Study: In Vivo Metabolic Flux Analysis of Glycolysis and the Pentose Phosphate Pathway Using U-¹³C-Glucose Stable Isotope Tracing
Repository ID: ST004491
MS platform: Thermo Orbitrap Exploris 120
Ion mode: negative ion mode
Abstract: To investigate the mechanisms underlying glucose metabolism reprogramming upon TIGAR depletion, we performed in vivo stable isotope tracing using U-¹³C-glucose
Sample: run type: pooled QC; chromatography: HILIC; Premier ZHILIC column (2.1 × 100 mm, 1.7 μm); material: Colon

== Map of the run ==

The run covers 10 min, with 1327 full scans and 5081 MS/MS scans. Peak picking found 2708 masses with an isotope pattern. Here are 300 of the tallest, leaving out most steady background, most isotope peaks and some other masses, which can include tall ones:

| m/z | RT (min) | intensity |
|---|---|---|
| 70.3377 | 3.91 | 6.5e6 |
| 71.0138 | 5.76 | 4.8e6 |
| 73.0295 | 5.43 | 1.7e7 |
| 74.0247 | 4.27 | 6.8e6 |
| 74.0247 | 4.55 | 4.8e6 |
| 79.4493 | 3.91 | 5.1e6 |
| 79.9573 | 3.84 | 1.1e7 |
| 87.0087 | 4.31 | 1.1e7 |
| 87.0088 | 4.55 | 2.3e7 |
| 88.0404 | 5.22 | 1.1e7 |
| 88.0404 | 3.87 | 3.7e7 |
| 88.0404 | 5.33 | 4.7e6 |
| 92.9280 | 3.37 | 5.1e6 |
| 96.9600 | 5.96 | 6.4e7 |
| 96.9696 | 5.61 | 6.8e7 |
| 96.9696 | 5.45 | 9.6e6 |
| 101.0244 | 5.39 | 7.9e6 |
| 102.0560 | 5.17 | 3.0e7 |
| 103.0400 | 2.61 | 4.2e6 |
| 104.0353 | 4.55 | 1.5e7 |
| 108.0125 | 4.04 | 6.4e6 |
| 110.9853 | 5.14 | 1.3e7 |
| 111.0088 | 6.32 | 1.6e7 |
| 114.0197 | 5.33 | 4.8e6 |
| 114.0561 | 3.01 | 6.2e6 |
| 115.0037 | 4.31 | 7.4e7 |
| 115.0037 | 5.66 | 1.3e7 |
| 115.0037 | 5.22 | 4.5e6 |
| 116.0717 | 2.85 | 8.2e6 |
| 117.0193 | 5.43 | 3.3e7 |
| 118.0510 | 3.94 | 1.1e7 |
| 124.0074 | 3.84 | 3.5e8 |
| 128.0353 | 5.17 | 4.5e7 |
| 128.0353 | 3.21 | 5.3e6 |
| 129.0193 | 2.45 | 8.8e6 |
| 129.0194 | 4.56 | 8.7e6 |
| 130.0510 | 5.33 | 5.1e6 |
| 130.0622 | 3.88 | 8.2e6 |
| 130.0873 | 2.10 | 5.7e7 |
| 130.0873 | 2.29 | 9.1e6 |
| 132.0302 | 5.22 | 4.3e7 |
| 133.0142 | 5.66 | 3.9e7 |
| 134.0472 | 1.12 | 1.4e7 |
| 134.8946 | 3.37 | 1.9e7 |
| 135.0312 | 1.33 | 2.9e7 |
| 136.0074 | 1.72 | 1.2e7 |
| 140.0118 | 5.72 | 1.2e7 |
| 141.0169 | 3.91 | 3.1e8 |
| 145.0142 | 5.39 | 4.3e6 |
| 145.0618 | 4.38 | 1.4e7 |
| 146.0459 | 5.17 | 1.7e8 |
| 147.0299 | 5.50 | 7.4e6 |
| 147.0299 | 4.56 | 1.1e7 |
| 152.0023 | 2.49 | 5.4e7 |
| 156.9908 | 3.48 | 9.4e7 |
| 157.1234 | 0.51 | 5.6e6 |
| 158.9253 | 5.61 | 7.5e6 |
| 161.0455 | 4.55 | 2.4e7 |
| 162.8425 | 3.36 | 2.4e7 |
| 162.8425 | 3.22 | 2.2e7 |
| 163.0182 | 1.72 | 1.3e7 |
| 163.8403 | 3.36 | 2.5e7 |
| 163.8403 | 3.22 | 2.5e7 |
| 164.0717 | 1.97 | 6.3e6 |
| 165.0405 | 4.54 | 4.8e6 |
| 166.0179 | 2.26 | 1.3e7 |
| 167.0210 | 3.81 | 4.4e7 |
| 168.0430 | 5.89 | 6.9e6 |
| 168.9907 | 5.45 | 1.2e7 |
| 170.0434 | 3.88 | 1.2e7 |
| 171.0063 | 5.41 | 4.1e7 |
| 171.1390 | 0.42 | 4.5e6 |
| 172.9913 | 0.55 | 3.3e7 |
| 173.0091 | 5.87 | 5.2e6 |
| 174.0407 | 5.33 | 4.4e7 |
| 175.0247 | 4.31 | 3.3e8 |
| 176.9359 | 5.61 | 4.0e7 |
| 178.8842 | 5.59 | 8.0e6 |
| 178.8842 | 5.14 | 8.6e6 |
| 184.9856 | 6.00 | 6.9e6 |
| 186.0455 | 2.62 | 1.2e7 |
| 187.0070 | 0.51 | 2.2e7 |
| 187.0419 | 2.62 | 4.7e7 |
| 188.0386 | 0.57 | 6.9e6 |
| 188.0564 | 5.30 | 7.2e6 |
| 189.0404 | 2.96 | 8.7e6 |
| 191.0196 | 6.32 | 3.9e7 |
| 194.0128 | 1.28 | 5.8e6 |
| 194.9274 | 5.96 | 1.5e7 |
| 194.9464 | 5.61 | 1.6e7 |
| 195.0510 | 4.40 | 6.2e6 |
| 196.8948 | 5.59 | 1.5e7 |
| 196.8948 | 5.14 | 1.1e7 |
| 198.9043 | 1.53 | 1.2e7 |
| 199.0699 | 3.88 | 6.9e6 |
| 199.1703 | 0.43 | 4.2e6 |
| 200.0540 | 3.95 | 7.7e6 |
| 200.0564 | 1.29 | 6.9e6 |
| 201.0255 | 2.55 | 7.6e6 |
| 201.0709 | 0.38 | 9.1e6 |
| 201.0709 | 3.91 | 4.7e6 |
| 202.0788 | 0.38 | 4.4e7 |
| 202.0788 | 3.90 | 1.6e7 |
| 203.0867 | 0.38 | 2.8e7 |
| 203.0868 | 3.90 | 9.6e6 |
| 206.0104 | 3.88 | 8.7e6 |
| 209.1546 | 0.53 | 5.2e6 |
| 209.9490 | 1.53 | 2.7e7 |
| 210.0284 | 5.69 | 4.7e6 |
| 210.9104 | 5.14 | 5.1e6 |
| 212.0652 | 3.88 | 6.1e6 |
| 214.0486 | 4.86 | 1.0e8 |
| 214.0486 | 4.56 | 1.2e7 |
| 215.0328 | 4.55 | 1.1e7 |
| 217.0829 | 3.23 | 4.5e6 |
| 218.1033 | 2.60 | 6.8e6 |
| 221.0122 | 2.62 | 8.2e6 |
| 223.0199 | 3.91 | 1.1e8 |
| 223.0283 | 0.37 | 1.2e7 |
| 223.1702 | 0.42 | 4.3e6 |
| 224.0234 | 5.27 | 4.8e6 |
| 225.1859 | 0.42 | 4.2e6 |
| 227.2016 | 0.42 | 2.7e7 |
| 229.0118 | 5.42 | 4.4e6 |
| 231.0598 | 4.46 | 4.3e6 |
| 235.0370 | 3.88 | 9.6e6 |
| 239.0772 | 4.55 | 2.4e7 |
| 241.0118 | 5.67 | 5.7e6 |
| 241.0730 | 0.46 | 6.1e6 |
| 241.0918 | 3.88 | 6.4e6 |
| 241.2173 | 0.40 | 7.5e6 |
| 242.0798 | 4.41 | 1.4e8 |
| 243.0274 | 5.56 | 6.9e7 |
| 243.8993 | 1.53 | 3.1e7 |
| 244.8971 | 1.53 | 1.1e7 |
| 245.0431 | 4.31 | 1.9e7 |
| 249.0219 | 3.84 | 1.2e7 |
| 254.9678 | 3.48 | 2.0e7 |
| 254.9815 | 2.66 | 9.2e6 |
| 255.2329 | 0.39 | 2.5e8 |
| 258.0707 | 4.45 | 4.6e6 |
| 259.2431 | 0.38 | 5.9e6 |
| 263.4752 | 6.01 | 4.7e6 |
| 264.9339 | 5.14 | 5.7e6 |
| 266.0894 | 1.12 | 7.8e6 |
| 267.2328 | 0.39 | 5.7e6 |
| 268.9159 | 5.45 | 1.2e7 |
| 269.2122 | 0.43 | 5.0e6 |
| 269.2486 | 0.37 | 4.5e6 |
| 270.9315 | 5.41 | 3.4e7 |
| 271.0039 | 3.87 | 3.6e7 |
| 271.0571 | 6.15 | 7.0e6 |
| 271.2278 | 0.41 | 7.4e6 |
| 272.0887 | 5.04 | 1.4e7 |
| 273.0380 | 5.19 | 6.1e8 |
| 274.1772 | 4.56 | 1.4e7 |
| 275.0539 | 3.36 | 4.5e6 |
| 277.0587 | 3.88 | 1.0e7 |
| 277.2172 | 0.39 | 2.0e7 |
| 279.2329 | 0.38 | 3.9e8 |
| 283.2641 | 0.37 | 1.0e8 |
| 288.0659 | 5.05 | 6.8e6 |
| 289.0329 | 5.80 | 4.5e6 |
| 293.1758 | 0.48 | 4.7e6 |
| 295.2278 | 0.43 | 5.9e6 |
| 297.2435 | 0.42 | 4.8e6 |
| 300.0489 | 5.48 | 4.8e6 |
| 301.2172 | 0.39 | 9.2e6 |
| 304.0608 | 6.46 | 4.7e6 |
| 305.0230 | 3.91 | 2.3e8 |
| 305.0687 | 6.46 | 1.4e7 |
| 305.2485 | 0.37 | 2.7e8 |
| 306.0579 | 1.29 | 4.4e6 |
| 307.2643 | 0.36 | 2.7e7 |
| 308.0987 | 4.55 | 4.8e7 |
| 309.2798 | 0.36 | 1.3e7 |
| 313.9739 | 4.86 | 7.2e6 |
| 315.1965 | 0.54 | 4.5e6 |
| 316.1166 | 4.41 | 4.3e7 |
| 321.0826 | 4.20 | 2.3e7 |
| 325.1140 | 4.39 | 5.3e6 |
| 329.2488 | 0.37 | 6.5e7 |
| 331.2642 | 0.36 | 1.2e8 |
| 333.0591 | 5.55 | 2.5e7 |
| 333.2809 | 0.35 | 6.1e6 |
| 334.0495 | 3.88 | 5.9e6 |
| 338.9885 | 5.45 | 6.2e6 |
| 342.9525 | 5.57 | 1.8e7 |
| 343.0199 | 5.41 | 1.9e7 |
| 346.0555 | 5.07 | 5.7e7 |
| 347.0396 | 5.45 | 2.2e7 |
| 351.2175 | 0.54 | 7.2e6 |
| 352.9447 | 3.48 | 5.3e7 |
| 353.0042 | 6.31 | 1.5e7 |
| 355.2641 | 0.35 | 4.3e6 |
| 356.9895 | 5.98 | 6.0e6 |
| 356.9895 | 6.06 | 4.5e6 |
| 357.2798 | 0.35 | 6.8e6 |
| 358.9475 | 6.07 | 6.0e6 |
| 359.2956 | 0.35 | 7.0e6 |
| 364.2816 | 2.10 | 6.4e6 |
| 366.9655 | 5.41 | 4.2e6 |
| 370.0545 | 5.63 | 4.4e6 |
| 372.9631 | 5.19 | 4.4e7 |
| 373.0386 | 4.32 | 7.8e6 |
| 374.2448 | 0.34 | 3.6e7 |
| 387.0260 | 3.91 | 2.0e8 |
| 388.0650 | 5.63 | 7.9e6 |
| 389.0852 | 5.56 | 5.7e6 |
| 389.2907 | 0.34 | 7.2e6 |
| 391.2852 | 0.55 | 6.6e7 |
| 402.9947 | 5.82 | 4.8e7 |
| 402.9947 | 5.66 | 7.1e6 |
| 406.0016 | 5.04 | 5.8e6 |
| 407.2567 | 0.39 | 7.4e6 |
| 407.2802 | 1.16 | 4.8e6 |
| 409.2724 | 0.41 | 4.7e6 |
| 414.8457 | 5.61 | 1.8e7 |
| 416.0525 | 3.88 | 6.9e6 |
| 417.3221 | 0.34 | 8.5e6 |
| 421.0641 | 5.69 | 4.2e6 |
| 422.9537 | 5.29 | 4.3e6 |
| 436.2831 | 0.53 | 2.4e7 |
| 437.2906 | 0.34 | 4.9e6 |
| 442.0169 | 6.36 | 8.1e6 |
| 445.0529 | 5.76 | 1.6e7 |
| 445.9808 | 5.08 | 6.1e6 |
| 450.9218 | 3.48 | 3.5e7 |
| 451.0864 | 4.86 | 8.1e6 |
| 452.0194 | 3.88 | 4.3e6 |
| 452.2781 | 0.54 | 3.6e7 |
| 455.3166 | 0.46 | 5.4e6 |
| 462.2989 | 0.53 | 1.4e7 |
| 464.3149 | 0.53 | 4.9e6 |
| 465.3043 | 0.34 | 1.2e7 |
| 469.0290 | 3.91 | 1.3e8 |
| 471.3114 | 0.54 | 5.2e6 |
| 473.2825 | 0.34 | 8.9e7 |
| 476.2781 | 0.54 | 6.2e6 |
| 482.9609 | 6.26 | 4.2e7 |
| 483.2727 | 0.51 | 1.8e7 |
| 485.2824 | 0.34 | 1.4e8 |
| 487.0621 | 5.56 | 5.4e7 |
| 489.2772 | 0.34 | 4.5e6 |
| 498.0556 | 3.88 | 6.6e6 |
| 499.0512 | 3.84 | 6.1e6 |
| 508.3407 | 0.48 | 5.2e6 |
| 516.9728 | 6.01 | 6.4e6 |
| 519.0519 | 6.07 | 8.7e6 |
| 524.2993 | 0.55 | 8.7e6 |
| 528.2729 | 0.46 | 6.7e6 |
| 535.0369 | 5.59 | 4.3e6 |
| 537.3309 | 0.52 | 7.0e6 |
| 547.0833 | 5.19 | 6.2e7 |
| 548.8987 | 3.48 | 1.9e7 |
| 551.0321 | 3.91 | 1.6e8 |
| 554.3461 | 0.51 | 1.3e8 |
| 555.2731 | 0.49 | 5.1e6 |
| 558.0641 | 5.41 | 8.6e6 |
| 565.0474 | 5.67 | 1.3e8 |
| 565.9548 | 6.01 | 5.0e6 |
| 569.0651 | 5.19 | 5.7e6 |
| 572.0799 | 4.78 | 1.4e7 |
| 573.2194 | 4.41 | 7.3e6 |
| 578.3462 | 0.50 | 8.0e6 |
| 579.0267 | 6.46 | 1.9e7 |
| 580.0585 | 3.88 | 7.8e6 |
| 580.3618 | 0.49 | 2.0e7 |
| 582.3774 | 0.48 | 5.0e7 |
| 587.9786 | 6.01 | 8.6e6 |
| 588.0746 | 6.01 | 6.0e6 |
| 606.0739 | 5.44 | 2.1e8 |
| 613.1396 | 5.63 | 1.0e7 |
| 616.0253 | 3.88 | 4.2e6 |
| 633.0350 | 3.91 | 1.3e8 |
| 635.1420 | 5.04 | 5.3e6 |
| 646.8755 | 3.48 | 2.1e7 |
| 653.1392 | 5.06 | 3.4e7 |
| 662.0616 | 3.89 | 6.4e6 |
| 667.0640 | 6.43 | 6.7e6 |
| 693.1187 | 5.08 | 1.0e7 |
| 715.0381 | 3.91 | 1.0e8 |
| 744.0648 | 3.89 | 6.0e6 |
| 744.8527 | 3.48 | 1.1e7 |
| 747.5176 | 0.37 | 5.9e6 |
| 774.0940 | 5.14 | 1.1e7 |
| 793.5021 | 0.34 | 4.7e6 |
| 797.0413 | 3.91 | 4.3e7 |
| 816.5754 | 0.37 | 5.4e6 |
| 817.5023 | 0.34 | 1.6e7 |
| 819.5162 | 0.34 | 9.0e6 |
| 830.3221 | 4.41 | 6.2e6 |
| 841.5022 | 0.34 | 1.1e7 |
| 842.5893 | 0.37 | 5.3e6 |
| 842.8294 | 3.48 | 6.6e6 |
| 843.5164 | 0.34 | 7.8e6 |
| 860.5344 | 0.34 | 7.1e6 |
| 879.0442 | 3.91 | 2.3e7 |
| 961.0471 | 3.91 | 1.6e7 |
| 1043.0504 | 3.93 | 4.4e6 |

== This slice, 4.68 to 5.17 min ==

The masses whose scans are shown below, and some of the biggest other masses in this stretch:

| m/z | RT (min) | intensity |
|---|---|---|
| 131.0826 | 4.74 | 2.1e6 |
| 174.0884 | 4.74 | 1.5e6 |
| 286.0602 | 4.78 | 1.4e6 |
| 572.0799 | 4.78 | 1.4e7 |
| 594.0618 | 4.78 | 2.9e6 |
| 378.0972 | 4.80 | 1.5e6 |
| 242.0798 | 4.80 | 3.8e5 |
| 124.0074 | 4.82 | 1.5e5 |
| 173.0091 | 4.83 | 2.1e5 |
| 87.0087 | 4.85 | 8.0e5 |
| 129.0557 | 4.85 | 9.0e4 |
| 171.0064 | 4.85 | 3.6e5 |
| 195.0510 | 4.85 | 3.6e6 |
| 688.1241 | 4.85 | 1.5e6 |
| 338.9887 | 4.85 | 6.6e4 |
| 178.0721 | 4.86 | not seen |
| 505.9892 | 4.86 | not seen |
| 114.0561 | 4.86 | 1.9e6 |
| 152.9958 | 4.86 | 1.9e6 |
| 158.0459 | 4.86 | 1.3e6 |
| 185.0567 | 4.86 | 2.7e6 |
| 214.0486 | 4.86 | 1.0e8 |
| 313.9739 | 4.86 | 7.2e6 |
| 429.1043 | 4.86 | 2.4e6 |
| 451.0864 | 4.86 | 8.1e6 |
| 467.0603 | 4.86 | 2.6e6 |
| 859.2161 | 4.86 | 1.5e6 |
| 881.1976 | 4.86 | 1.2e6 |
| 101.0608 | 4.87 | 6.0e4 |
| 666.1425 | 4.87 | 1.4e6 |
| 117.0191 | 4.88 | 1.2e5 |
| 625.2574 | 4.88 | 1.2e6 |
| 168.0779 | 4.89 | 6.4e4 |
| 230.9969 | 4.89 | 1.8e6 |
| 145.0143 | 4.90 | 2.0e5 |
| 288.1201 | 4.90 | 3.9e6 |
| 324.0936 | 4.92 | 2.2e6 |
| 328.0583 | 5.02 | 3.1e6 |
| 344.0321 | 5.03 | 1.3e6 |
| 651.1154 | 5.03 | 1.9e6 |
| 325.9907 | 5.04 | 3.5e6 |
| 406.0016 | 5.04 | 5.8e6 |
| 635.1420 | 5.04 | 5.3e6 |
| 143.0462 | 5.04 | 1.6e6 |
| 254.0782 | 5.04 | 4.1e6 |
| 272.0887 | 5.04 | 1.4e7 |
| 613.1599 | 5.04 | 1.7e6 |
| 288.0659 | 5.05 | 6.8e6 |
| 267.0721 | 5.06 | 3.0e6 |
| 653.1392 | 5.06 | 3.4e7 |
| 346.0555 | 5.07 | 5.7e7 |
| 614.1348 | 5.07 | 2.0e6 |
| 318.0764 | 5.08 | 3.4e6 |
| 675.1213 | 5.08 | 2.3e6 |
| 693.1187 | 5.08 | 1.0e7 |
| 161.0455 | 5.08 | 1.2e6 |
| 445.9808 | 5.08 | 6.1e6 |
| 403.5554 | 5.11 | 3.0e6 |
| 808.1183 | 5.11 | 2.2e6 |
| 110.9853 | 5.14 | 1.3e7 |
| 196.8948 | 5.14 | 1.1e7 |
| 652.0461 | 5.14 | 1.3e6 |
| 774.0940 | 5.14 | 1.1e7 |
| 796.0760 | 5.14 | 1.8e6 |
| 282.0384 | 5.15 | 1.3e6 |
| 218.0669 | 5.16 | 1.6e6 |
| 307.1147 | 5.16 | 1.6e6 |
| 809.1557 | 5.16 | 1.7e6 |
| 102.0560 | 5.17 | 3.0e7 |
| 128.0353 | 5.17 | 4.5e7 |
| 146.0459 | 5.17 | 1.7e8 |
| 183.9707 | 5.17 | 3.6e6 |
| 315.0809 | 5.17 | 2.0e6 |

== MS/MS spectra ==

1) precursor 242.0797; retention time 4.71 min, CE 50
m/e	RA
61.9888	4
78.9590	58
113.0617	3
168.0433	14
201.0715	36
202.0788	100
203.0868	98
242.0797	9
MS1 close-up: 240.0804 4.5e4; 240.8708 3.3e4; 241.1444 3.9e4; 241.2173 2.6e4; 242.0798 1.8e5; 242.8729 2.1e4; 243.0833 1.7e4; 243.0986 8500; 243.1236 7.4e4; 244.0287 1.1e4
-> Composition C7H17NO6P-; not identified further. This scan alone may not settle the call. Much of the strong signal is not assigned to this ion.

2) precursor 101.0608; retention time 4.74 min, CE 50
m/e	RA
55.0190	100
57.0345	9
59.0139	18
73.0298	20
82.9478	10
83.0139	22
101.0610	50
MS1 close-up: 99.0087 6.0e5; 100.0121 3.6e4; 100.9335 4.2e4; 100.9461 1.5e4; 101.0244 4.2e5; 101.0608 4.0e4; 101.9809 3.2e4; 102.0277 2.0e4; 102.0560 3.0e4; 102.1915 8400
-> [M-H]- of C5H10O2; best candidate, uncertain: Ethyl propionate, CCOC(=O)CC. (p = 0.63) The spectrum may be mixed.
Peak assignments:
- 101.0610 precursor
- 73.0298 C3H5O2-
- 59.0139 C2H3O2-
- 57.0345 C3H5O-
- 55.0190 C3H3O-
Chance of each structure for C5H10O2 [M-H]-:
- Ethyl propionate, CCOC(=O)CC 63%
- 2-methylbutanoate, CCC(C)C(=O)O 4%
- none of these 33%

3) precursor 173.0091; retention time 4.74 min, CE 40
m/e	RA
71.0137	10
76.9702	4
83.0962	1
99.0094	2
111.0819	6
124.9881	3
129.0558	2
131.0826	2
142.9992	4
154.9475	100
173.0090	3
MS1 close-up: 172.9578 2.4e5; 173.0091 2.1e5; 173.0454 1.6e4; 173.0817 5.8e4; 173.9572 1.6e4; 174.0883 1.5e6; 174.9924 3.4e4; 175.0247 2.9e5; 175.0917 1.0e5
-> Composition C6H5O6-; not identified further. Much of the strong signal is not assigned to this ion. The spectrum may be mixed.

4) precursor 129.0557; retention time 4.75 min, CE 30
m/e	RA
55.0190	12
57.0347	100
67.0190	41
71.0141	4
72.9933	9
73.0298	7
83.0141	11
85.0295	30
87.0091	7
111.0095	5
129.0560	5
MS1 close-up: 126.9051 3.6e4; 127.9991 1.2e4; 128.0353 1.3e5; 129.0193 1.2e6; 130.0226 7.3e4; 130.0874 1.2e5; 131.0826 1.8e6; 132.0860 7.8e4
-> Composition C6H9O3-; not identified further. This scan alone may not settle the call. (p = 0.98) The spectrum may be mixed.
Peak assignments:
- 129.0560 precursor
- 87.0091 C3H3O3-
- 85.0295 C4H5O2-
- 83.0141 C4H3O2-
- 73.0298 C3H5O2-
- 72.9933 C2HO3-
- 71.0141 C3H3O2-
- 67.0190 C4H3O-
- 57.0347 C3H5O-
- 55.0190 C3H3O-

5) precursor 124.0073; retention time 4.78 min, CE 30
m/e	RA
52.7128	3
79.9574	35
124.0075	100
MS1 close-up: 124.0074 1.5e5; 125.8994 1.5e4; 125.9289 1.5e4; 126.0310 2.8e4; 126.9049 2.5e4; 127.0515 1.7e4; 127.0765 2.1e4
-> C2H6NO3S-; most likely C2H7NO3S as [M-H]-. No structure assigned. This scan alone may not settle the call. (p = 0.91).
Chance of each structure for C2H7NO3S [M-H]-:
- Taurine, NCCS(=O)(=O)O 44%
- dimethylsulfamic acid, CN(C)S(=O)(=O)O 3%
- none of these 53%

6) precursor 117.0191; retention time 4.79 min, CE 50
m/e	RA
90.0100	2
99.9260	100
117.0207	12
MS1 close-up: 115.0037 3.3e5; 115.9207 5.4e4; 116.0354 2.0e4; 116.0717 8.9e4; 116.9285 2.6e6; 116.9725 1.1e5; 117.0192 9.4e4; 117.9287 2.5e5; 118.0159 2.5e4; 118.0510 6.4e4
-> Composition C4H5O4-; not identified further. The spectrum may be mixed.

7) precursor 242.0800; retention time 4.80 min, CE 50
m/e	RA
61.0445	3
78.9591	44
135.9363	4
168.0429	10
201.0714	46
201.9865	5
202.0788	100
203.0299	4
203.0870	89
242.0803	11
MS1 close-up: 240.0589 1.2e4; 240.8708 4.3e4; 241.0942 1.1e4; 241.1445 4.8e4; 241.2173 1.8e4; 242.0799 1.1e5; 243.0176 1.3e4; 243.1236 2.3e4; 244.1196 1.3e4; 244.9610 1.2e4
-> Composition C7H17NO6P-; not identified further. This scan alone may not settle the call. Much of the strong signal is not assigned to this ion.

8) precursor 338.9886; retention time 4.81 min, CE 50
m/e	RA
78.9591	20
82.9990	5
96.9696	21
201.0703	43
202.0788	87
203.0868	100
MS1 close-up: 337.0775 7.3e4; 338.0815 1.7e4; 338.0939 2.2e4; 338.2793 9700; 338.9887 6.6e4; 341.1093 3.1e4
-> Best ion formula, uncertain: C6H13O12P2-. Much of the strong signal is not assigned to this ion.

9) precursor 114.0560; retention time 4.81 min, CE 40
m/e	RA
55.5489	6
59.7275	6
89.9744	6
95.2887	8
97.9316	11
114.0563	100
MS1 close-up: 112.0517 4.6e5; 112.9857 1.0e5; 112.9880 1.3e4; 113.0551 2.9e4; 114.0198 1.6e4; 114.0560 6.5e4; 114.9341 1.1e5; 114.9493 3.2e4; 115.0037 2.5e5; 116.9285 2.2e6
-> Composition C5H8NO2-; not identified further. This scan alone may not settle the call.

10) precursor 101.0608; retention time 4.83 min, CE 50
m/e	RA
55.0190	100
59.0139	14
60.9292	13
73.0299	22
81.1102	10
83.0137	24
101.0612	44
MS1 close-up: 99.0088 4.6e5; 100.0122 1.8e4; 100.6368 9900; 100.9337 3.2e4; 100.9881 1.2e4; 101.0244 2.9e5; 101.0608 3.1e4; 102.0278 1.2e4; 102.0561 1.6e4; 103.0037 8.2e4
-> [M-H]- of C5H10O2; best candidate, uncertain: Ethyl propionate, CCOC(=O)CC. (p = 0.62) The spectrum may be mixed.
Peak assignments:
- 101.0612 precursor
- 73.0299 C3H5O2-
- 59.0139 C2H3O2-
- 55.0190 C3H3O-
Chance of each structure for C5H10O2 [M-H]-:
- Ethyl propionate, CCOC(=O)CC 62%
- 2-methylbutanoate, CCC(C)C(=O)O 4%
- none of these 34%

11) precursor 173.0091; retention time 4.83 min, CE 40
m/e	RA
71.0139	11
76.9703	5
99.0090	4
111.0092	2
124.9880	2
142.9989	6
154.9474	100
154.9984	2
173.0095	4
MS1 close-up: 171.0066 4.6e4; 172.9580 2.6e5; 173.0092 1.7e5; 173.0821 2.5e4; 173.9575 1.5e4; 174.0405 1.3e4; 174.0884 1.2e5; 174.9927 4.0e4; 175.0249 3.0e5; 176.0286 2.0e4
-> C6H5O6-; most likely C6H6O6 as [M-H]-. No structure assigned. Much of the strong signal is not assigned to this ion. The spectrum may be mixed.

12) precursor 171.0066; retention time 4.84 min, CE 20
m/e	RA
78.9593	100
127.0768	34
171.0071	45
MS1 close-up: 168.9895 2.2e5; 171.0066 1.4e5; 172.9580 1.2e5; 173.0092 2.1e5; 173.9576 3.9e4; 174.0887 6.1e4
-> Composition C3H8O6P-; not identified further. This scan alone may not settle the call. (p = 0.98).
Peak assignments:
- 171.0071 precursor
- 78.9593 O3P-

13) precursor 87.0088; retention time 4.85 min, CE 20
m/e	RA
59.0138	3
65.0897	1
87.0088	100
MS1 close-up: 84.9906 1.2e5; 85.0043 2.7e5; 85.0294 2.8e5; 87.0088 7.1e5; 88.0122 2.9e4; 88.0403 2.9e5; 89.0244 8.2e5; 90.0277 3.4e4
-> C3H3O3-; most likely C3H4O3 as [M-H]-. No structure assigned. This scan alone may not settle the call. (p = 0.91).
Peak assignments:
- 87.0088 precursor
- 59.0138 C2H3O2-
Chance of each structure for C3H4O3 [M-H]-:
- Pyruvic acid, CC(=O)C(=O)O 32%
- 3-hydroxy-3-methyloxiran-2-one, CC1(O)OC1=O 3%
- none of these 65%

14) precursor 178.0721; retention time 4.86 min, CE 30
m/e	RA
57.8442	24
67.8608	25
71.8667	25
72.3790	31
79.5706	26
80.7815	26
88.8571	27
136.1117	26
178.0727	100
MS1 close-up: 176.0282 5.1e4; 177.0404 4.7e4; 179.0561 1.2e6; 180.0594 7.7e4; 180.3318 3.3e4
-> Composition C6H12NO5-; not identified further. This scan alone may not settle the call. Much of the strong signal is not assigned to this ion.

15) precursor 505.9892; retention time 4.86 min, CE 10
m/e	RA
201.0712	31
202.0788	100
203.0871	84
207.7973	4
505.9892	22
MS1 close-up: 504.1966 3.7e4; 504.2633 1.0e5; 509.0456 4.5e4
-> Reads as copper adduct ion (CuC13H18N3O12Cl-). (p = 0.57)

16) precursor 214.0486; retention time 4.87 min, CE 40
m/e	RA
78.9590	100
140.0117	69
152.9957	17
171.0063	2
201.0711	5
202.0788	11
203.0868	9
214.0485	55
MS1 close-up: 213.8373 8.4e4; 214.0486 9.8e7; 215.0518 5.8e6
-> Composition C5H13NO6P-; not identified further. (p = 1.00). Class: Glycerophospholipids.
Peak assignments:
- 214.0485 precursor
- 152.9957 C3H6O5P-
- 140.0117 C2H7NO4P-
- 78.9590 O3P-

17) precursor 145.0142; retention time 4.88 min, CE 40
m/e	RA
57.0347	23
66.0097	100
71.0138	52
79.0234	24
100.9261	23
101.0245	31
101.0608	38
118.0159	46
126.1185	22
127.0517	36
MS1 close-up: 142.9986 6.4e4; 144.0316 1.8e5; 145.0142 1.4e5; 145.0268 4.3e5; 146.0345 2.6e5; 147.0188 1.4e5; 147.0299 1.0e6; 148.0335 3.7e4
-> Composition C5H5O5-; not identified further. The spectrum may be mixed.

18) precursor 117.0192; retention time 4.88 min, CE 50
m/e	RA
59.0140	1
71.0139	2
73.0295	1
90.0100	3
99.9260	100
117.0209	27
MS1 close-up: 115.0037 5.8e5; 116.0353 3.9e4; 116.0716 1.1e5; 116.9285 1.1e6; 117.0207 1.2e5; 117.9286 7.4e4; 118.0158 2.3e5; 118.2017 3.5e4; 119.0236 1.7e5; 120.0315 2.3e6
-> Composition C4H5O4-; not identified further. The spectrum may be mixed.

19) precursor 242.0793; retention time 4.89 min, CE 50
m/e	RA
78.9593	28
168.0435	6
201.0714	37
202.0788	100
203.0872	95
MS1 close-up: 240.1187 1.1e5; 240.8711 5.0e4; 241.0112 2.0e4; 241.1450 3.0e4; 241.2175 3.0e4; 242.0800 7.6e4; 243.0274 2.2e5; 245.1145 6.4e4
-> Composition C7H17NO6P-; not identified further. This scan alone may not settle the call. Much of the strong signal is not assigned to this ion.

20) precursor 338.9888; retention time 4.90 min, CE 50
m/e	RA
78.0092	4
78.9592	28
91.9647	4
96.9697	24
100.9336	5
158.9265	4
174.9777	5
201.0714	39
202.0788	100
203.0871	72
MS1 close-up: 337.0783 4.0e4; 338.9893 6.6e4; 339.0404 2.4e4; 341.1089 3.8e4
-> Best ion formula, uncertain: C6H13O12P2-. Much of the strong signal is not assigned to this ion.

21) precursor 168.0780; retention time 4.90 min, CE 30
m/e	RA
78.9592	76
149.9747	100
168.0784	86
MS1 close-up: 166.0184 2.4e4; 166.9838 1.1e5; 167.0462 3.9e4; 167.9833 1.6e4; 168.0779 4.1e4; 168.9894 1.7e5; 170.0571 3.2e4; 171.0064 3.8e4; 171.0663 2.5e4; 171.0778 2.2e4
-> Composition C7H10N3O2-; not identified further. This scan alone may not settle the call. Much of the strong signal is not assigned to this ion.

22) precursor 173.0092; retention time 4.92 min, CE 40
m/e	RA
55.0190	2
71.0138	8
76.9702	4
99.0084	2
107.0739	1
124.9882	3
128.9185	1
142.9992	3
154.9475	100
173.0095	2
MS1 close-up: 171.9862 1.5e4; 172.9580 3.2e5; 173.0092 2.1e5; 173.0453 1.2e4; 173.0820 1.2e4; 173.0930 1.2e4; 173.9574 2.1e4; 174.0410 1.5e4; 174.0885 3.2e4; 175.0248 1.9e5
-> Composition C6H5O6-; not identified further. This scan alone may not settle the call. Much of the strong signal is not assigned to this ion. The spectrum may be mixed.

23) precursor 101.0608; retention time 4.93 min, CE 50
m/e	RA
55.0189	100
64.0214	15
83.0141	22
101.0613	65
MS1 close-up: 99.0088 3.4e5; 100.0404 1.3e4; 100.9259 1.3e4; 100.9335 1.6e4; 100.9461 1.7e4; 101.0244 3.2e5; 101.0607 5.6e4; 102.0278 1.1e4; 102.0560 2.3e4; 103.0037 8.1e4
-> C5H9O2-; most likely C5H10O2 as [M-H]-. No structure assigned. (p = 0.82) The spectrum may be mixed.
Peak assignments:
- 101.0613 precursor
- 55.0189 C3H3O-
Chance of each structure for C5H10O2 [M-H]-:
- Propyl acetate, CCCOC(C)=O 15%
- none of these 85%

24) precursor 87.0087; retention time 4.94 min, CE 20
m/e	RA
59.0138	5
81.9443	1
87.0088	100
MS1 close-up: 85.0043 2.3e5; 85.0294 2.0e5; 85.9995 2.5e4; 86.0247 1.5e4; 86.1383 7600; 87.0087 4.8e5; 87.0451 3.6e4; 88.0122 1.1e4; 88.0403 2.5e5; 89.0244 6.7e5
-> C3H3O3-; most likely C3H4O3 as [M-H]-. No structure assigned. This scan alone may not settle the call. (p = 0.92).
Peak assignments:
- 87.0088 precursor
- 59.0138 C2H3O2-
Chance of each structure for C3H4O3 [M-H]-:
- Glycidic acid, O=C(O)C1CO1 23%
- Pyruvic acid, CC(=O)C(=O)O 8%
- none of these 69%

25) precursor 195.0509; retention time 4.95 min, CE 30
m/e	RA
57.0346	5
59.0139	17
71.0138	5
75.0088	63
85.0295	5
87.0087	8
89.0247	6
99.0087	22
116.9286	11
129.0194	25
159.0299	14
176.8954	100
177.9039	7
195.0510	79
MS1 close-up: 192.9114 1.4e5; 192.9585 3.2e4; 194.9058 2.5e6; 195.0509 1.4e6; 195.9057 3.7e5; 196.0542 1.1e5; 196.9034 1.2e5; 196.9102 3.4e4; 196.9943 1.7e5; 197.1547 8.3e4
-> Likely Gluconic acid, O=C(O)C(O)C(O)C(O)C(O)CO or a close isomer (C6H12O7, [M-H]-). (p = 0.86) The spectrum may be mixed.
Peak assignments:
- 195.0510 precursor
- 159.0299 C6H7O5-
- 129.0194 C5H5O4-
- 99.0087 C4H3O3-
- 89.0247 C3H5O3-
- 87.0087 C3H3O3-
- 85.0295 C4H5O2-
- 75.0088 C2H3O3-
- 71.0138 C3H3O2-
- 59.0139 C2H3O2-
- 57.0346 C3H5O-

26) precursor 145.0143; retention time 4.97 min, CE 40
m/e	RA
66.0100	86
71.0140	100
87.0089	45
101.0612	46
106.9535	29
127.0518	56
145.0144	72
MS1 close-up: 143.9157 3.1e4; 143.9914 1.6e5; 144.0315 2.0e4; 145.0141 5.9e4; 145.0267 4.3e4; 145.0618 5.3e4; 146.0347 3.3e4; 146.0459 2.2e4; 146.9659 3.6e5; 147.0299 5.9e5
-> Composition C5H5O5-; not identified further. The spectrum may be mixed.

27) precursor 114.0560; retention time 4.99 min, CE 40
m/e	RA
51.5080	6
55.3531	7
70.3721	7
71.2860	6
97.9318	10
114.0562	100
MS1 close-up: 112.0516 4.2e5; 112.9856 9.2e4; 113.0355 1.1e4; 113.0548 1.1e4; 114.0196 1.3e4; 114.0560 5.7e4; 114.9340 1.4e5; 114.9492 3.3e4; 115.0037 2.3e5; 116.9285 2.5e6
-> Composition C5H8NO2-; not identified further. This scan alone may not settle the call.

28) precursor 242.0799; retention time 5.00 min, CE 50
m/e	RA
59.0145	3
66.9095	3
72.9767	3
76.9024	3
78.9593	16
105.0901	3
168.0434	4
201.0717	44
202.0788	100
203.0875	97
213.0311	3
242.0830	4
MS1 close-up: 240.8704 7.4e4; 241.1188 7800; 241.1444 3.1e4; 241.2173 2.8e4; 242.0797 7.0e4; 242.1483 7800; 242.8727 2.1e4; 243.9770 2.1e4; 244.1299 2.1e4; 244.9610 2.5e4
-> Best ion formula, uncertain: C7H17NO6P-. The call may need more than this one scan. Much of the strong signal is not assigned to this ion.

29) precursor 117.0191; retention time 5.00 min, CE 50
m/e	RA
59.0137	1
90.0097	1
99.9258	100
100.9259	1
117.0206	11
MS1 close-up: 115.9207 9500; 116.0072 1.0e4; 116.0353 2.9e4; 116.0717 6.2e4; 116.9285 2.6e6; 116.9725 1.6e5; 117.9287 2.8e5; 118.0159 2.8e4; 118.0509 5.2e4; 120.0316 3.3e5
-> Composition C4H5O4-; not identified further. The spectrum may be mixed.

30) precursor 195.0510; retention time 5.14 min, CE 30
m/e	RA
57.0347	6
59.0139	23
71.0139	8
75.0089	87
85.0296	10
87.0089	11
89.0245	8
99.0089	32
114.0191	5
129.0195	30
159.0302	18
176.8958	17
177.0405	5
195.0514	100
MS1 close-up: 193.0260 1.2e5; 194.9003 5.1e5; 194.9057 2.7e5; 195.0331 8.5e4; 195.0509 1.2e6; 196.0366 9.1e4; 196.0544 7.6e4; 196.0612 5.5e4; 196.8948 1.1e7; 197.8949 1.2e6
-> C6H11O7-; most likely C6H12O7 as [M-H]-. No structure assigned. (p = 0.94).
Peak assignments:
- 195.0514 precursor
- 177.0405 C6H9O6-
- 159.0302 C6H7O5-
- 129.0195 C5H5O4-
- 99.0089 C4H3O3-
- 89.0245 C3H5O3-
- 87.0089 C3H3O3-
- 85.0296 C4H5O2-
- 75.0089 C2H3O3-
- 71.0139 C3H3O2-
- 59.0139 C2H3O2-
- 57.0347 C3H5O-
Chance of each structure for C6H12O7 [M-H]-:
- Gluconic acid, O=C(O)C(O)C(O)C(O)C(O)CO 47%
- 2,3,4,4,6-pentahydroxyhexanoic acid, O=C(O)C(O)C(O)C(O)(O)CCO 4%
- none of these 49%

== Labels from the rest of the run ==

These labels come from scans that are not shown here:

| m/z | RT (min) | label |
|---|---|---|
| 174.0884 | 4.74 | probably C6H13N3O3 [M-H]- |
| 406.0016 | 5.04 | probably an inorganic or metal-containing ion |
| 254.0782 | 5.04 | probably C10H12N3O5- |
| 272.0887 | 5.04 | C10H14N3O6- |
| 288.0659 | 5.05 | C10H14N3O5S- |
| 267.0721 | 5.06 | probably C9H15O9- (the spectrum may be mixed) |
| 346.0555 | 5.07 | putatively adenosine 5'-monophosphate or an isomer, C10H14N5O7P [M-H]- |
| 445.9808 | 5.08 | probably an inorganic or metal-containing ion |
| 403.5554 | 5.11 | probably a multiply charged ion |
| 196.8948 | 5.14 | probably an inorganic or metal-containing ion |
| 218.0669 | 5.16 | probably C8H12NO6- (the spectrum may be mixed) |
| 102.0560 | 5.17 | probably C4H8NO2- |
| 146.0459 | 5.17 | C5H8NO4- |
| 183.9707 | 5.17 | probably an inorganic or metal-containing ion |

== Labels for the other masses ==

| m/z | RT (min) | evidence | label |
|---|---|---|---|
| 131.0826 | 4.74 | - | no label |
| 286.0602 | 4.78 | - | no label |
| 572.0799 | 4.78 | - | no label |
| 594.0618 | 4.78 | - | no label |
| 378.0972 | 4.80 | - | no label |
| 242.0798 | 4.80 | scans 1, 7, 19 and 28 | probably C7H17NO6P- (the spectrum may be mixed) |
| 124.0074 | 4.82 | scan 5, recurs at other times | probably C2H7NO3S [M-H]- (perhaps background, or a peak's tail) |
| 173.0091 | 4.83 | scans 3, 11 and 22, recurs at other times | probably C6H6O6 [M-H]- (the spectrum may be mixed) (perhaps background, or a peak's tail) |
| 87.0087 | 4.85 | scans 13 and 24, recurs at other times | probably C3H4O3 [M-H]- (perhaps background, or a peak's tail) |
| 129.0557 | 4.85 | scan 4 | probably C6H9O3- (the spectrum may be mixed) |
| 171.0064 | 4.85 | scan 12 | probably C3H8O6P- |
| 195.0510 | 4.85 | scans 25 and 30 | likely Gluconic acid or an isomer, C6H12O7 [M-H]- (the spectrum may be mixed) |
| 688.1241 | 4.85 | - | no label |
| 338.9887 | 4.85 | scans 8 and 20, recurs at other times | tentatively C6H13O12P2- (the spectrum may be mixed) (perhaps background, or a peak's tail) |
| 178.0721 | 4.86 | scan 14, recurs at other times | probably C6H12NO5- (the spectrum may be mixed) (not in the survey scan, so doubtful) (perhaps background, or a peak's tail) |
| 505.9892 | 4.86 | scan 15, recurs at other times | probably a copper adduct ion (not in the survey scan, so doubtful) (perhaps background, or a peak's tail) |
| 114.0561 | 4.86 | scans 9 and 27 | probably C5H8NO2- |
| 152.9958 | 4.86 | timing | probably an in-source fragment of the molecule that gives 214.0486 (C5H14NO6P) |
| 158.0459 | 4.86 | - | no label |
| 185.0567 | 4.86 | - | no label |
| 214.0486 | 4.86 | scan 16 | C5H13NO6P-, which with 429.1043, 451.0864 and 152.9958 fits [M-H]- of C5H14NO6P |
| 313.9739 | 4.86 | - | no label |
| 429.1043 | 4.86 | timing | probably [2M-H]- of the molecule that gives 214.0486 (C5H14NO6P) |
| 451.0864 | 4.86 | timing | probably [2M+Na-2H]- of the molecule that gives 214.0486 (C5H14NO6P) |
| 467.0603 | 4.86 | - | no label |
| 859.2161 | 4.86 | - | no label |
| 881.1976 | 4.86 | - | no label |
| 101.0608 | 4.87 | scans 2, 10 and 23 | tentatively Ethyl propionate, C5H10O2 [M-H]- (the spectrum may be mixed) |
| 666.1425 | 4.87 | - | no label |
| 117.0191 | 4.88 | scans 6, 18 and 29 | probably C4H5O4- (the spectrum may be mixed) |
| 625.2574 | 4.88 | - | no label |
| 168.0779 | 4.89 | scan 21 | probably C7H10N3O2- (the spectrum may be mixed) |
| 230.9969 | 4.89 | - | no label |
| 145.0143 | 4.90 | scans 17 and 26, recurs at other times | probably C5H5O5- (the spectrum may be mixed) (perhaps background, or a peak's tail) |
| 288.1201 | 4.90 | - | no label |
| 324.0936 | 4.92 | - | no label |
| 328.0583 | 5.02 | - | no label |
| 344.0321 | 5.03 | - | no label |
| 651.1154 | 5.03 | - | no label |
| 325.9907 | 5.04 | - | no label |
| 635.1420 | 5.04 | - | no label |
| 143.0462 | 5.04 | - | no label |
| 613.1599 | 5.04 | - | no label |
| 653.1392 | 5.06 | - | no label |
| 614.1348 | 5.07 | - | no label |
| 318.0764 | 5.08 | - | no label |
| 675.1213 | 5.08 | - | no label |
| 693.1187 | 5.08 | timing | probably [2M-H]- of the molecule that gives 346.0555 (putatively adenosine 5'-monophosphate or an isomer) |
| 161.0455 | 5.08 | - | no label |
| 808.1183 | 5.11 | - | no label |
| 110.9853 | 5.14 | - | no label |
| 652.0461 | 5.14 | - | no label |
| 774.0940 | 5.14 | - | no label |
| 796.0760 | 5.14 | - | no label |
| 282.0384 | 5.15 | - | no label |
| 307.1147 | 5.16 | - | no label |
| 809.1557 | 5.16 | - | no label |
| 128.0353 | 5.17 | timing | probably [M-H-H2O]- of the molecule that gives 146.0459 (C5H9NO4) |
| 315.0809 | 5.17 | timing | probably [2M+Na-2H]- of the molecule that gives 146.0459 (C5H9NO4) |

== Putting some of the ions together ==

- At 4.86 min, 4 masses probably come from one molecule, C5H14NO6P: 214.0486 [M-H]-, 429.1043 [2M-H]-, 451.0864 [2M+Na-2H]- and 152.9958 fragment.
- At 5.07 min, 2 masses probably come from one molecule, putatively adenosine 5'-monophosphate or an isomer (C10H14N5O7P): 346.0555 [M-H]- and 693.1187 [2M-H]-.
- At 5.17 min, 3 masses probably come from one molecule, C5H9NO4: 146.0459 [M-H]-, 128.0353 [M-H-H2O]- and 315.0809 [2M+Na-2H]-.